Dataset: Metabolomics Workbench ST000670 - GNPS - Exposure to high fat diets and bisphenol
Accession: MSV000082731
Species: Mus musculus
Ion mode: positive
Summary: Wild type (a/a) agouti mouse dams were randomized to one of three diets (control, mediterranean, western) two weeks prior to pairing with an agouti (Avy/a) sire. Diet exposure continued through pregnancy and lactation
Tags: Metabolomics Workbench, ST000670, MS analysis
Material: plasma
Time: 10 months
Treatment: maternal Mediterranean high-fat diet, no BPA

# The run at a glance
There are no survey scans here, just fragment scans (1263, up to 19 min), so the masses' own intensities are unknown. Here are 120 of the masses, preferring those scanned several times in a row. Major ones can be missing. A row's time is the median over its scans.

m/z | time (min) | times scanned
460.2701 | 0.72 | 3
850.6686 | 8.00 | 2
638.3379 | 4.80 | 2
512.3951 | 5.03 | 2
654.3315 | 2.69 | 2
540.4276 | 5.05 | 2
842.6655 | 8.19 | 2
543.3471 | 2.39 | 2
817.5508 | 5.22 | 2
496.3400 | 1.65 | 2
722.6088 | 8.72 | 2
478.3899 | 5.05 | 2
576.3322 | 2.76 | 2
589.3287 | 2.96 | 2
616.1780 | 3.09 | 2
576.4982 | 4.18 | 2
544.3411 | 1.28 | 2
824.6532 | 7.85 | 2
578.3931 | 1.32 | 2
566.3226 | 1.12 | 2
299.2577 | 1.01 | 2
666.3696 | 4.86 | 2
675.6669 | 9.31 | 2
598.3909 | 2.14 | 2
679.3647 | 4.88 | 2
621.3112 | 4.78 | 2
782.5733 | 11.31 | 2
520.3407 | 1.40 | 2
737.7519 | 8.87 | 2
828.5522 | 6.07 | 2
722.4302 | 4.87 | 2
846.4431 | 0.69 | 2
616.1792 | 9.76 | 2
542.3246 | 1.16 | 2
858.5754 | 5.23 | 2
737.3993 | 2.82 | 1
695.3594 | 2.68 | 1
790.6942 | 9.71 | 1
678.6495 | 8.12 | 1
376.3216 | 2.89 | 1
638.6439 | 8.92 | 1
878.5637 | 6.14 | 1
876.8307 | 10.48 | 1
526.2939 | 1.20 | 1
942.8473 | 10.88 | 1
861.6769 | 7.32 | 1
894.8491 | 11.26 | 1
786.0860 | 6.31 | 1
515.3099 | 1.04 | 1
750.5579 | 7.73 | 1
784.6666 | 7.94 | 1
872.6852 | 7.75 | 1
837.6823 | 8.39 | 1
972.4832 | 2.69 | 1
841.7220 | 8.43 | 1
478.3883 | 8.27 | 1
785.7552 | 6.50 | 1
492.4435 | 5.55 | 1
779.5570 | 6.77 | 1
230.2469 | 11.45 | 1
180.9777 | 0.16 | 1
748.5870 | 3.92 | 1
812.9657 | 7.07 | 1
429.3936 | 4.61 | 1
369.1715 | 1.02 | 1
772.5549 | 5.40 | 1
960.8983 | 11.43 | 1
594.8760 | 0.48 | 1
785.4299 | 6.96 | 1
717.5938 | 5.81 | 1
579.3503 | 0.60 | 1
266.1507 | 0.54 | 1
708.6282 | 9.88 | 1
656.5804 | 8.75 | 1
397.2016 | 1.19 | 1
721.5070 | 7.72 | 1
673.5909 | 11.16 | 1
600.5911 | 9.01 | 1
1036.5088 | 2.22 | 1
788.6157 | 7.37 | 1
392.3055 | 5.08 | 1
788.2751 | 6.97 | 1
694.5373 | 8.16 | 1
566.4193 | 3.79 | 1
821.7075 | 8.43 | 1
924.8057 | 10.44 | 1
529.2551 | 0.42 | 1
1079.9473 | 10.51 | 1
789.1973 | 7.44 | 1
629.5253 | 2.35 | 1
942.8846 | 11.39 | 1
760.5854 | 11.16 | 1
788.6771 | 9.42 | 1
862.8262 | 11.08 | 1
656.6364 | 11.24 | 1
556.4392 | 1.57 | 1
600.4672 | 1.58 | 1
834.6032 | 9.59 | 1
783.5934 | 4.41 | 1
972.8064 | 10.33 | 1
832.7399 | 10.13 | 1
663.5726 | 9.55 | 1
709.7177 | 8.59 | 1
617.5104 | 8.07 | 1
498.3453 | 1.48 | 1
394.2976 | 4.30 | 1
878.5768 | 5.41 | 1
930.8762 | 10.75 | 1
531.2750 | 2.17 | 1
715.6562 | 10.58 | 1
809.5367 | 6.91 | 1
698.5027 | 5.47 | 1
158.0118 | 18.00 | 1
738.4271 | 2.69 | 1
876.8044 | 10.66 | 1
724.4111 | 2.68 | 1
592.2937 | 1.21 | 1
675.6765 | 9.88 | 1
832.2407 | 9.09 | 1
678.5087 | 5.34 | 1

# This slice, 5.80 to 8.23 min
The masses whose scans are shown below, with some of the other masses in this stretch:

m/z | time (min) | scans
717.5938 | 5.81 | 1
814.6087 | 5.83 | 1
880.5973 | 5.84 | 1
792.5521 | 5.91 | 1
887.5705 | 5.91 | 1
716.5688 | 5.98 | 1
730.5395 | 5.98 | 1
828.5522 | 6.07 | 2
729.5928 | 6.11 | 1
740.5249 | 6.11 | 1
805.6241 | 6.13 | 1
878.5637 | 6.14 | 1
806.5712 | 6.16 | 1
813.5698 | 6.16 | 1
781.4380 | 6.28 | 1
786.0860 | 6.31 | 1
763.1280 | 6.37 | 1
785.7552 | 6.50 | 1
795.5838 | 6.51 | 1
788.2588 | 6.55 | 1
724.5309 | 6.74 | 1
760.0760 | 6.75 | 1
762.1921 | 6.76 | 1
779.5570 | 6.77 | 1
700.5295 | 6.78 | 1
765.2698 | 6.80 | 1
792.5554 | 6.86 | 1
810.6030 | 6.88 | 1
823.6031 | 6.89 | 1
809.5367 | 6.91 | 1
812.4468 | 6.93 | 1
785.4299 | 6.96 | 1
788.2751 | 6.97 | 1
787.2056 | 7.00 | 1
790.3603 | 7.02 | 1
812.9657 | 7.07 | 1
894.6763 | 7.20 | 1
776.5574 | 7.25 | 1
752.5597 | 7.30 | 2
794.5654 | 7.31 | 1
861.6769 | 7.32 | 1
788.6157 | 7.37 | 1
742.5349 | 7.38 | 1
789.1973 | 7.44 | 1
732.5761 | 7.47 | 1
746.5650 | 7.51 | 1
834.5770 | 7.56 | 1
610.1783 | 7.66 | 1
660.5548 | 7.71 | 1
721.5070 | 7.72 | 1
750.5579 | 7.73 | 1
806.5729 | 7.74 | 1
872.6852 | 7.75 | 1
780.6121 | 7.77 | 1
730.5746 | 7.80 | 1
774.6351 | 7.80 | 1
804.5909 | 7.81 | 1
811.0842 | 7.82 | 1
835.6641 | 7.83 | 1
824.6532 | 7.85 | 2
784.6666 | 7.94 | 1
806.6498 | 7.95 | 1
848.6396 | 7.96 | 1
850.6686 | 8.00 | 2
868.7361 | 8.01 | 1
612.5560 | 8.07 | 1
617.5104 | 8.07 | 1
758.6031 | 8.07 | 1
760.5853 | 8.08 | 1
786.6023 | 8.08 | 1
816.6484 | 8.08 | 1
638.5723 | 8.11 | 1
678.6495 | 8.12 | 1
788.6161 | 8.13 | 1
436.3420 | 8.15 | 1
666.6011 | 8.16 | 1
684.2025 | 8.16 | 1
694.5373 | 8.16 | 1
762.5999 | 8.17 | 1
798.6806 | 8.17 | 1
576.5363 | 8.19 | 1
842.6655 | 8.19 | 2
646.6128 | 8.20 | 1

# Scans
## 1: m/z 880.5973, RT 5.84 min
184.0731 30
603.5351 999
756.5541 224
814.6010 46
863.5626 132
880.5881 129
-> Composition C45H87NO13P+; not identified further. Confidence 1.00. Likely class: Glycerophospholipids.
Peak formulas, by exact mass:
880.5881 C45H87NO13P+ precursor
863.5626 C45H84O13P+ (loss of NH3)
756.5541 C42H79NO8P+
603.5351 C39H71O4+

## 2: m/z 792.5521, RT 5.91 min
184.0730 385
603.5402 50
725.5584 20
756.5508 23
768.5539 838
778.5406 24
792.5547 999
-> Best ion formula, uncertain: C45H79NO8P+. A better scan would help confirm this.

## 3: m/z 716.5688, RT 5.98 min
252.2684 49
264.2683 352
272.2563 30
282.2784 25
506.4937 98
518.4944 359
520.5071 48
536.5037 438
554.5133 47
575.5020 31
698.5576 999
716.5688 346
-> Likely formula C40H77NO9 ([M+H]+, ion C40H78NO9+). Confidence 0.98.
Peak formulas, by exact mass:
716.5688 C40H78NO9+ precursor
698.5576 C40H76NO8+ (loss of H2O)
554.5133 C34H68NO4+
536.5037 C34H66NO3+
520.5071 C34H66NO2+
518.4944 C34H64NO2+
506.4937 C33H64NO2+
264.2683 C18H34N+
252.2684 C17H34N+

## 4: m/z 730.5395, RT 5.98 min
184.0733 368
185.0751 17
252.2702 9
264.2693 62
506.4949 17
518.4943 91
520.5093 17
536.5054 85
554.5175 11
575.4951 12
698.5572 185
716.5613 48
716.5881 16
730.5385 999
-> phosphatidylcholine; PC 32:2; C40H76NO8P; [M+H]+. Sum composition; the individual chains are not resolved.
Peak formulas, by exact mass:
730.5385 C40H77NO8P+ precursor
536.5054 C34H66NO3+
520.5093 C34H66NO2+
518.4943 C34H64NO2+
506.4949 C33H64NO2+
264.2693 C18H34N+
184.0733 C5H15NO4P+

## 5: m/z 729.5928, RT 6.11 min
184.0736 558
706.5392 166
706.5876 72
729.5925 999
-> [M+H]+ of SM 36:2;O2, C41H81N2O6P (rule-based lipid annotation). Sum composition; the individual chains are not resolved.
Peak formulas, by exact mass:
729.5925 C41H82N2O6P+ precursor
184.0736 C5H15NO4P+

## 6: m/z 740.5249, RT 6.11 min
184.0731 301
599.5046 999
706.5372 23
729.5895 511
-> Composition C41H75NO8P+; not identified further. Confidence 0.95. Likely class: Glycerophospholipids.
Peak formulas, by exact mass:
599.5046 C39H67O4+
184.0731 C5H15NO4P+

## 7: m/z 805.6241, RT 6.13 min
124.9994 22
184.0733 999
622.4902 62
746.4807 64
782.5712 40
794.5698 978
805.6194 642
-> Likely formula C47H85N2O6P ([M+H]+, ion C47H86N2O6P+). Confidence 0.91.
Peak formulas, by exact mass:
805.6194 C47H86N2O6P+ precursor
184.0733 C5H15NO4P+

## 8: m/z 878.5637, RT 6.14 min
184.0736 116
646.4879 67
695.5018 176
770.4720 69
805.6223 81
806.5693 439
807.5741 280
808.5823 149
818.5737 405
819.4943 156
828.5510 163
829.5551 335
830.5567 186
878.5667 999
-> A weak lead: PC 42:9, C50H82NO8P, [M+Na]+. This ion alone may not settle the call. Confidence 0.66.
Peak formulas, by exact mass:
878.5667 C50H82NNaO8P+ precursor
819.4943 C47H73NaO8P+ (loss of C3H9N)

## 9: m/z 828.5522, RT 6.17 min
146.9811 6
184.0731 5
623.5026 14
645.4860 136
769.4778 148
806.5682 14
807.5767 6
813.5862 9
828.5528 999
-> Likely formula C46H80NO8P ([M+Na]+, ion C46H80NNaO8P+). Confidence 0.92. Likely class: Glycerophospholipids.
Peak formulas, by exact mass:
828.5528 C46H80NNaO8P+ precursor
769.4778 C43H71NaO8P+ (loss of C3H9N)

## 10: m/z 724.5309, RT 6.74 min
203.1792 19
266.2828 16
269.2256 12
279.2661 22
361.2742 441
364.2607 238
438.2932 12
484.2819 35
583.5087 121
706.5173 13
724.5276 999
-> Composition C41H75NO7P+; not identified further. Confidence 1.00. Likely class: Glycerophospholipids.
Peak formulas, by exact mass:
724.5276 C41H75NO7P+ precursor
583.5087 C39H67O3+
484.2819 C25H43NO6P+
364.2607 C18H39NO4P+
361.2742 C23H37O3+
279.2661 C19H35O+
203.1792 C15H23+

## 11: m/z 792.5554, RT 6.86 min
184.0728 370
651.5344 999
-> Composition C45H79NO8P+; not identified further. Confidence 0.98. Likely class: Glycerophospholipids.
Peak formulas, by exact mass:
651.5344 C43H71O4+
184.0728 C5H15NO4P+

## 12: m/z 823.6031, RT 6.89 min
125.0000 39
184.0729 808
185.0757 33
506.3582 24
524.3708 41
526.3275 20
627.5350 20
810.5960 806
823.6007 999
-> Best ion formula, uncertain: C47H85NO8P+.

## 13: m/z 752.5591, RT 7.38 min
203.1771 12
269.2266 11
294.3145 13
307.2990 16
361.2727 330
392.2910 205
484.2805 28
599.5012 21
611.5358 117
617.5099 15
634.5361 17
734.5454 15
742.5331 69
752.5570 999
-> Composition C43H79NO7P+; not identified further. Confidence 0.99.
Peak formulas, by exact mass:
752.5570 C43H79NO7P+ precursor
734.5454 C43H77NO6P+ (loss of H2O)
599.5012 C39H67O4+
484.2805 C25H43NO6P+
392.2910 C20H43NO4P+
361.2727 C23H37O3+
307.2990 C21H39O+

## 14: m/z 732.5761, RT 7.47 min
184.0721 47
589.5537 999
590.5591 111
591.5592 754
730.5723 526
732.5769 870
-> A weak lead: PE O-36:2, C41H80NO7P, [M+H]+. The selected precursor is its M+2 isotope peak. Confidence 0.56.

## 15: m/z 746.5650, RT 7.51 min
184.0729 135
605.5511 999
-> Composition C41H81NO8P+; not identified further. Confidence 1.00.
Peak formulas, by exact mass:
605.5511 C39H73O4+
184.0729 C5H15NO4P+

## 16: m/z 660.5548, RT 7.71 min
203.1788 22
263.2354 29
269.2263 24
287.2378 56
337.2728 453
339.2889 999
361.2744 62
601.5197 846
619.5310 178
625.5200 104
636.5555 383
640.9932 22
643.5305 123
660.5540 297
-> Composition C41H74NO5+; not identified further. Confidence 1.00. Likely class: Glycerolipids.
Peak formulas, by exact mass:
660.5540 C41H74NO5+ precursor
643.5305 C41H71O5+ (loss of NH3)
625.5200 C41H69O4+ (loss of H2O + NH3)
619.5310 C39H71O5+ (loss of C2H3N)
601.5197 C39H69O4+ (loss of C2H5NO)
361.2744 C23H37O3+
339.2889 C21H39O3+
337.2728 C21H37O3+
287.2378 C20H31O+

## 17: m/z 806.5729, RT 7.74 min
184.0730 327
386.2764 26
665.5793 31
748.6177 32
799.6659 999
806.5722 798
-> Composition C46H81NO8P+; not identified further.

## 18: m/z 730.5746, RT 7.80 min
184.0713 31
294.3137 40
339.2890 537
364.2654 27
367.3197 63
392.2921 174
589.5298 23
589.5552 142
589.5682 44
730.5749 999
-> Composition C41H81NO7P+; not identified further. Confidence 1.00. Likely class: Glycerophospholipids.
Peak formulas, by exact mass:
730.5749 C41H81NO7P+ precursor
589.5682 C36H78O3P+
589.5552 C39H73O3+
589.5298 C35H74O4P+
367.3197 C23H43O3+
364.2654 C25H34NO+
339.2890 C21H39O3+
294.3137 C20H40N+

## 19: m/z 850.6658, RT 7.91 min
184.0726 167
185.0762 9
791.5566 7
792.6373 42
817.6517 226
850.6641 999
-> [M+H]+ of PC O-42:5, C50H92NO7P (rule-based lipid annotation).
Peak formulas, by exact mass:
850.6641 C50H93NO7P+ precursor
184.0726 C5H15NO4P+

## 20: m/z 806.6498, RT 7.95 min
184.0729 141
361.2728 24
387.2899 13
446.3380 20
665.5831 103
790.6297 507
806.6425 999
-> [M+Na]+ of HexCer 40:1;O2, C46H89NO8. This ion alone may not settle the call. Confidence 0.92.

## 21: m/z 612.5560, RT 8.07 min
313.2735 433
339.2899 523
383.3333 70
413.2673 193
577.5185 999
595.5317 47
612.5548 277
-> DG 16:0_18:1, C37H70O5, [M+NH4]+; diacylglycerol by its class-specific fragments. Double-bond positions are not determined.
Peak formulas, by exact mass:
612.5548 C37H74NO5+ precursor
595.5317 C37H71O5+ (loss of NH3)
577.5185 C37H69O4+ (loss of H2O + NH3)
339.2899 C21H39O3+
313.2735 C19H37O3+

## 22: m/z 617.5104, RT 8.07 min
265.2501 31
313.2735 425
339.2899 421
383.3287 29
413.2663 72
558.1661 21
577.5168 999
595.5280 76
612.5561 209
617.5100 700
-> Elutes with scan 21, and together they fit one molecule, C37H70O5, as [M+NH4]+ there and [M+Na]+ here. The ion is then C37H70NaO5+.
Peak formulas, by exact mass:
617.5100 C37H70NaO5+ precursor
313.2735 C19H37O3+

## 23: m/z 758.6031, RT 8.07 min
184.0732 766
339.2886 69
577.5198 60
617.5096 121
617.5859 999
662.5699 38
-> Composition C43H85NO7P+; not identified further. Confidence 0.98. Likely class: Glycerophospholipids.
Peak formulas, by exact mass:
617.5859 C41H77O3+
577.5198 C37H69O4+
339.2886 C21H39O3+
184.0732 C5H15NO4P+

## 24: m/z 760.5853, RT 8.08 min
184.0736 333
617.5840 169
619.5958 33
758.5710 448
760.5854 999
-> Fragments are those of a phosphatidylcholine. Mass fits PC 34:1, C42H82NO8P, as [M+H]+. Sum composition; the individual chains are not resolved.
Peak formulas, by exact mass:
760.5854 C42H83NO8P+ precursor
184.0736 C5H15NO4P+

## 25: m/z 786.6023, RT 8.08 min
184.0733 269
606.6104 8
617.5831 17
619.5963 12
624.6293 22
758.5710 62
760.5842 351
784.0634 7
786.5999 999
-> PC 36:2, C44H84NO8P, [M+H]+; phosphatidylcholine by its class-specific fragments. Sum composition; the individual chains are not resolved.
Peak formulas, by exact mass:
786.5999 C44H85NO8P+ precursor
760.5842 C42H83NO8P+ (loss of C2H2)
758.5710 C42H81NO8P+ (loss of C2H4)
624.6293 C40H82NO3+
184.0733 C5H15NO4P+

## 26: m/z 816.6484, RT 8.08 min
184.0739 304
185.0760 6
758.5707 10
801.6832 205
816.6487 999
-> Lipid: PC 38:1 (C46H90NO8P, [M+H]+).
Peak formulas, by exact mass:
816.6487 C46H91NO8P+ precursor
184.0739 C5H15NO4P+

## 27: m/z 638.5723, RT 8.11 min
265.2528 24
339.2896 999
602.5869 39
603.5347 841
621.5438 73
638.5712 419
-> Lipid: DG 18:1_18:1 (C39H72O5, [M+NH4]+). Double-bond positions are not determined.
Peak formulas, by exact mass:
638.5712 C39H76NO5+ precursor
621.5438 C39H73O5+ (loss of NH3)
603.5347 C39H71O4+ (loss of H2O + NH3)
339.2896 C21H39O3+

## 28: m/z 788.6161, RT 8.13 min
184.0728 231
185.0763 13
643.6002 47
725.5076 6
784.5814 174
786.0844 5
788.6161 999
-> [M+H]+ of PC 36:1, C44H86NO8P (rule-based lipid annotation).
Peak formulas, by exact mass:
788.6161 C44H87NO8P+ precursor
184.0728 C5H15NO4P+

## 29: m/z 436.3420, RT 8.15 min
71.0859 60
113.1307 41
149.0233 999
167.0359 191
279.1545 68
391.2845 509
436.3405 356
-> Likely formula C26H42O4 ([M+NH4]+, ion C26H46NO4+). Confidence 0.94. Likely class: Benzene and substituted derivatives.
Peak formulas, by exact mass:
436.3405 C26H46NO4+ precursor
391.2845 C24H39O4+ (loss of C2H7N)
149.0233 C8H5O3+
71.0859 C5H11+

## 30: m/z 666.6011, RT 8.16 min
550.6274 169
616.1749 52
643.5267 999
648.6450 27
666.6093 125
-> Best ion formula, uncertain: C41H80NO5+. Much of the strong signal is not assigned to this ion.

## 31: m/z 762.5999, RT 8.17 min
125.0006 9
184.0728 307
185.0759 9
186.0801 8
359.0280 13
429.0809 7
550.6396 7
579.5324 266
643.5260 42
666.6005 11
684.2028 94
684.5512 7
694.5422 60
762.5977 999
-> [M+H]+ of PC 34:0, C42H84NO8P (rule-based lipid annotation).
Peak formulas, by exact mass:
762.5977 C42H85NO8P+ precursor
694.5422 C37H77NO8P+ (loss of C5H8)
579.5324 C37H71O4+
184.0728 C5H15NO4P+

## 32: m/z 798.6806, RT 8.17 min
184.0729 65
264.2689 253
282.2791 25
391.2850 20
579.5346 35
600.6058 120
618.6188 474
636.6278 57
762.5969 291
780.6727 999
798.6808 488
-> Composition C47H92NO8+; not identified further. Confidence 1.00. Likely class: Sphingolipids.
Peak formulas, by exact mass:
798.6808 C47H92NO8+ precursor
780.6727 C47H90NO7+ (loss of H2O)
636.6278 C41H82NO3+
618.6188 C41H80NO2+
600.6058 C41H78NO+
264.2689 C18H34N+

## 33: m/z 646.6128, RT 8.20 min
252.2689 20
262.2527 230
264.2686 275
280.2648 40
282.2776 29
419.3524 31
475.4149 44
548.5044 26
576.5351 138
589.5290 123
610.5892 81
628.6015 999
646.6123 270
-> Likely formula C42H79NO3 ([M+H]+, ion C42H80NO3+). Confidence 0.98. Likely class: Sphingolipids.
Peak formulas, by exact mass:
646.6123 C42H80NO3+ precursor
628.6015 C42H78NO2+ (loss of H2O)
610.5892 C42H76NO+ (loss of 2 H2O)
576.5351 C37H70NO3+ (loss of C5H10)
475.4149 C31H55O3+
264.2686 C18H34N+
262.2527 C18H32N+

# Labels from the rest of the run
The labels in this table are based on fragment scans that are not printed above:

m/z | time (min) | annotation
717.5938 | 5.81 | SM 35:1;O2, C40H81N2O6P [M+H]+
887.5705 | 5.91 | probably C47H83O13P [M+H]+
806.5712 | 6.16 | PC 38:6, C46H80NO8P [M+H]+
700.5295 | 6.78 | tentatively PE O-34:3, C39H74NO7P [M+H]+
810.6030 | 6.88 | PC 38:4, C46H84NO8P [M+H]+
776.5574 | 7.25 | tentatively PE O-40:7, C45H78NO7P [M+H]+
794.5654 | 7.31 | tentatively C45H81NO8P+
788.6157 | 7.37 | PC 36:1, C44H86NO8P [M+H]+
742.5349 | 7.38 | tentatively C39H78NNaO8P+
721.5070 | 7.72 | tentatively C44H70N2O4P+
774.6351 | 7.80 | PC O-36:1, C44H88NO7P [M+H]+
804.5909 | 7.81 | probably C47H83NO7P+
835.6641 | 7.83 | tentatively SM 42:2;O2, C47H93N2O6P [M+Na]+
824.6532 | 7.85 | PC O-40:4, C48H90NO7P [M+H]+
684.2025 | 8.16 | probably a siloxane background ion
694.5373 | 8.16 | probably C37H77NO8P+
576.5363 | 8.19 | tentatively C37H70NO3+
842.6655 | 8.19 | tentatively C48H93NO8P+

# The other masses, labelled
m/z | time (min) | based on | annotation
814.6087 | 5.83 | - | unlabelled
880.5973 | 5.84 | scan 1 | C45H87NO13P+
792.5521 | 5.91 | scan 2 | tentatively C45H79NO8P+
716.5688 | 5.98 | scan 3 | probably C40H77NO9 [M+H]+
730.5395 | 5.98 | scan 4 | PC 32:2, C40H76NO8P [M+H]+
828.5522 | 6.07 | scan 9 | probably C46H80NO8P [M+Na]+
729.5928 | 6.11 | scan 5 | SM 36:2;O2, C41H81N2O6P [M+H]+
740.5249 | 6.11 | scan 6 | C41H75NO8P+
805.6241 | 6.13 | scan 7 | probably C47H85N2O6P [M+H]+
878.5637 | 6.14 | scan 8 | tentatively PC 42:9, C50H82NO8P [M+Na]+
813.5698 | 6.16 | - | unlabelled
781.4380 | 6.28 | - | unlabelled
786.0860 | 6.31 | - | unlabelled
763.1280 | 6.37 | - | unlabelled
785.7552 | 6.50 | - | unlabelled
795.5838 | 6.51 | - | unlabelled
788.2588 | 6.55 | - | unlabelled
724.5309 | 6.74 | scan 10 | C41H75NO7P+
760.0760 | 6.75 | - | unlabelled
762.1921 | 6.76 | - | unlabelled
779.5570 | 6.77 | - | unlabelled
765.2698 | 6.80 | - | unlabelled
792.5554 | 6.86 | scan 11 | C45H79NO8P+
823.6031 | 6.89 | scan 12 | perhaps an isotope peak of C47H85NO8P+
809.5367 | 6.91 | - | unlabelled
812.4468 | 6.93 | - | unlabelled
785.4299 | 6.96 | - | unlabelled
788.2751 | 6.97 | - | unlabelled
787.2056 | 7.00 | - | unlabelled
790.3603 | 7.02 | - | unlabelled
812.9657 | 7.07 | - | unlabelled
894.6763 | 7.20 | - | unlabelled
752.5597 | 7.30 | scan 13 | C43H79NO7P+
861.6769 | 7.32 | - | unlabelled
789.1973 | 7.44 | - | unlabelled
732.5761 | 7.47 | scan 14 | perhaps an isotope peak of C41H81NO7P+
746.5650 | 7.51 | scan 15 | C41H81NO8P+
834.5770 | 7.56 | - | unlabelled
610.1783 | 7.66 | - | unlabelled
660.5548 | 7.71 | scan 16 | C41H74NO5+
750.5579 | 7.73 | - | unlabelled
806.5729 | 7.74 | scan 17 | probably C46H81NO8P+
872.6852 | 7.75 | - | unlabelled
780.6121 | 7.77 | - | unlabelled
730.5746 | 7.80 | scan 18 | C41H81NO7P+
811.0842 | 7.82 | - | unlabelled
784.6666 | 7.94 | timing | probably [M+H]+ of the molecule that gives 806.6498 (likely HexCer 40:1;O2)
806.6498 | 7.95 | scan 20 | likely HexCer 40:1;O2, C46H89NO8 [M+Na]+
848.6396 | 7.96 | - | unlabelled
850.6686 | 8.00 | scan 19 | PC O-42:5, C50H92NO7P [M+H]+
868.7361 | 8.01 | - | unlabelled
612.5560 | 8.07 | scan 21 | DG 16:0_18:1, C37H70O5 [M+NH4]+
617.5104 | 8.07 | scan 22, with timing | probably [M+Na]+ of the molecule that gives 612.5560 (DG 16:0_18:1)
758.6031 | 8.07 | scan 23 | C43H85NO7P+
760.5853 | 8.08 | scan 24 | PC 34:1, C42H82NO8P [M+H]+
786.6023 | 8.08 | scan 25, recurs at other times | PC 36:2, C44H84NO8P [M+H]+ (perhaps background, or a peak's tail)
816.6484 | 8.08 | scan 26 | PC 38:1, C46H90NO8P [M+H]+
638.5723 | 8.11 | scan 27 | DG 18:1_18:1, C39H72O5 [M+NH4]+
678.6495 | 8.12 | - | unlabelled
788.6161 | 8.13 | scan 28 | PC 36:1, C44H86NO8P [M+H]+
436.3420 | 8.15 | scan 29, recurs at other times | probably C26H42O4 [M+NH4]+ (perhaps background, or a peak's tail)
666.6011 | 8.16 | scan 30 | tentatively C41H80NO5+ (the spectrum may be mixed)
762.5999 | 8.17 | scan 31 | PC 34:0, C42H84NO8P [M+H]+
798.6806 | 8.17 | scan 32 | C47H92NO8+
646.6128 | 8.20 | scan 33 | probably C42H79NO3 [M+H]+

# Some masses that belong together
- At 7.95 min, 2 masses probably come from one molecule, likely HexCer 40:1;O2 (C46H89NO8): 806.6498 [M+Na]+ and 784.6666 [M+H]+.
- At 8.07 min, 2 masses probably come from one molecule, DG 16:0_18:1 (C37H70O5): 612.5560 [M+NH4]+ and 617.5104 [M+Na]+.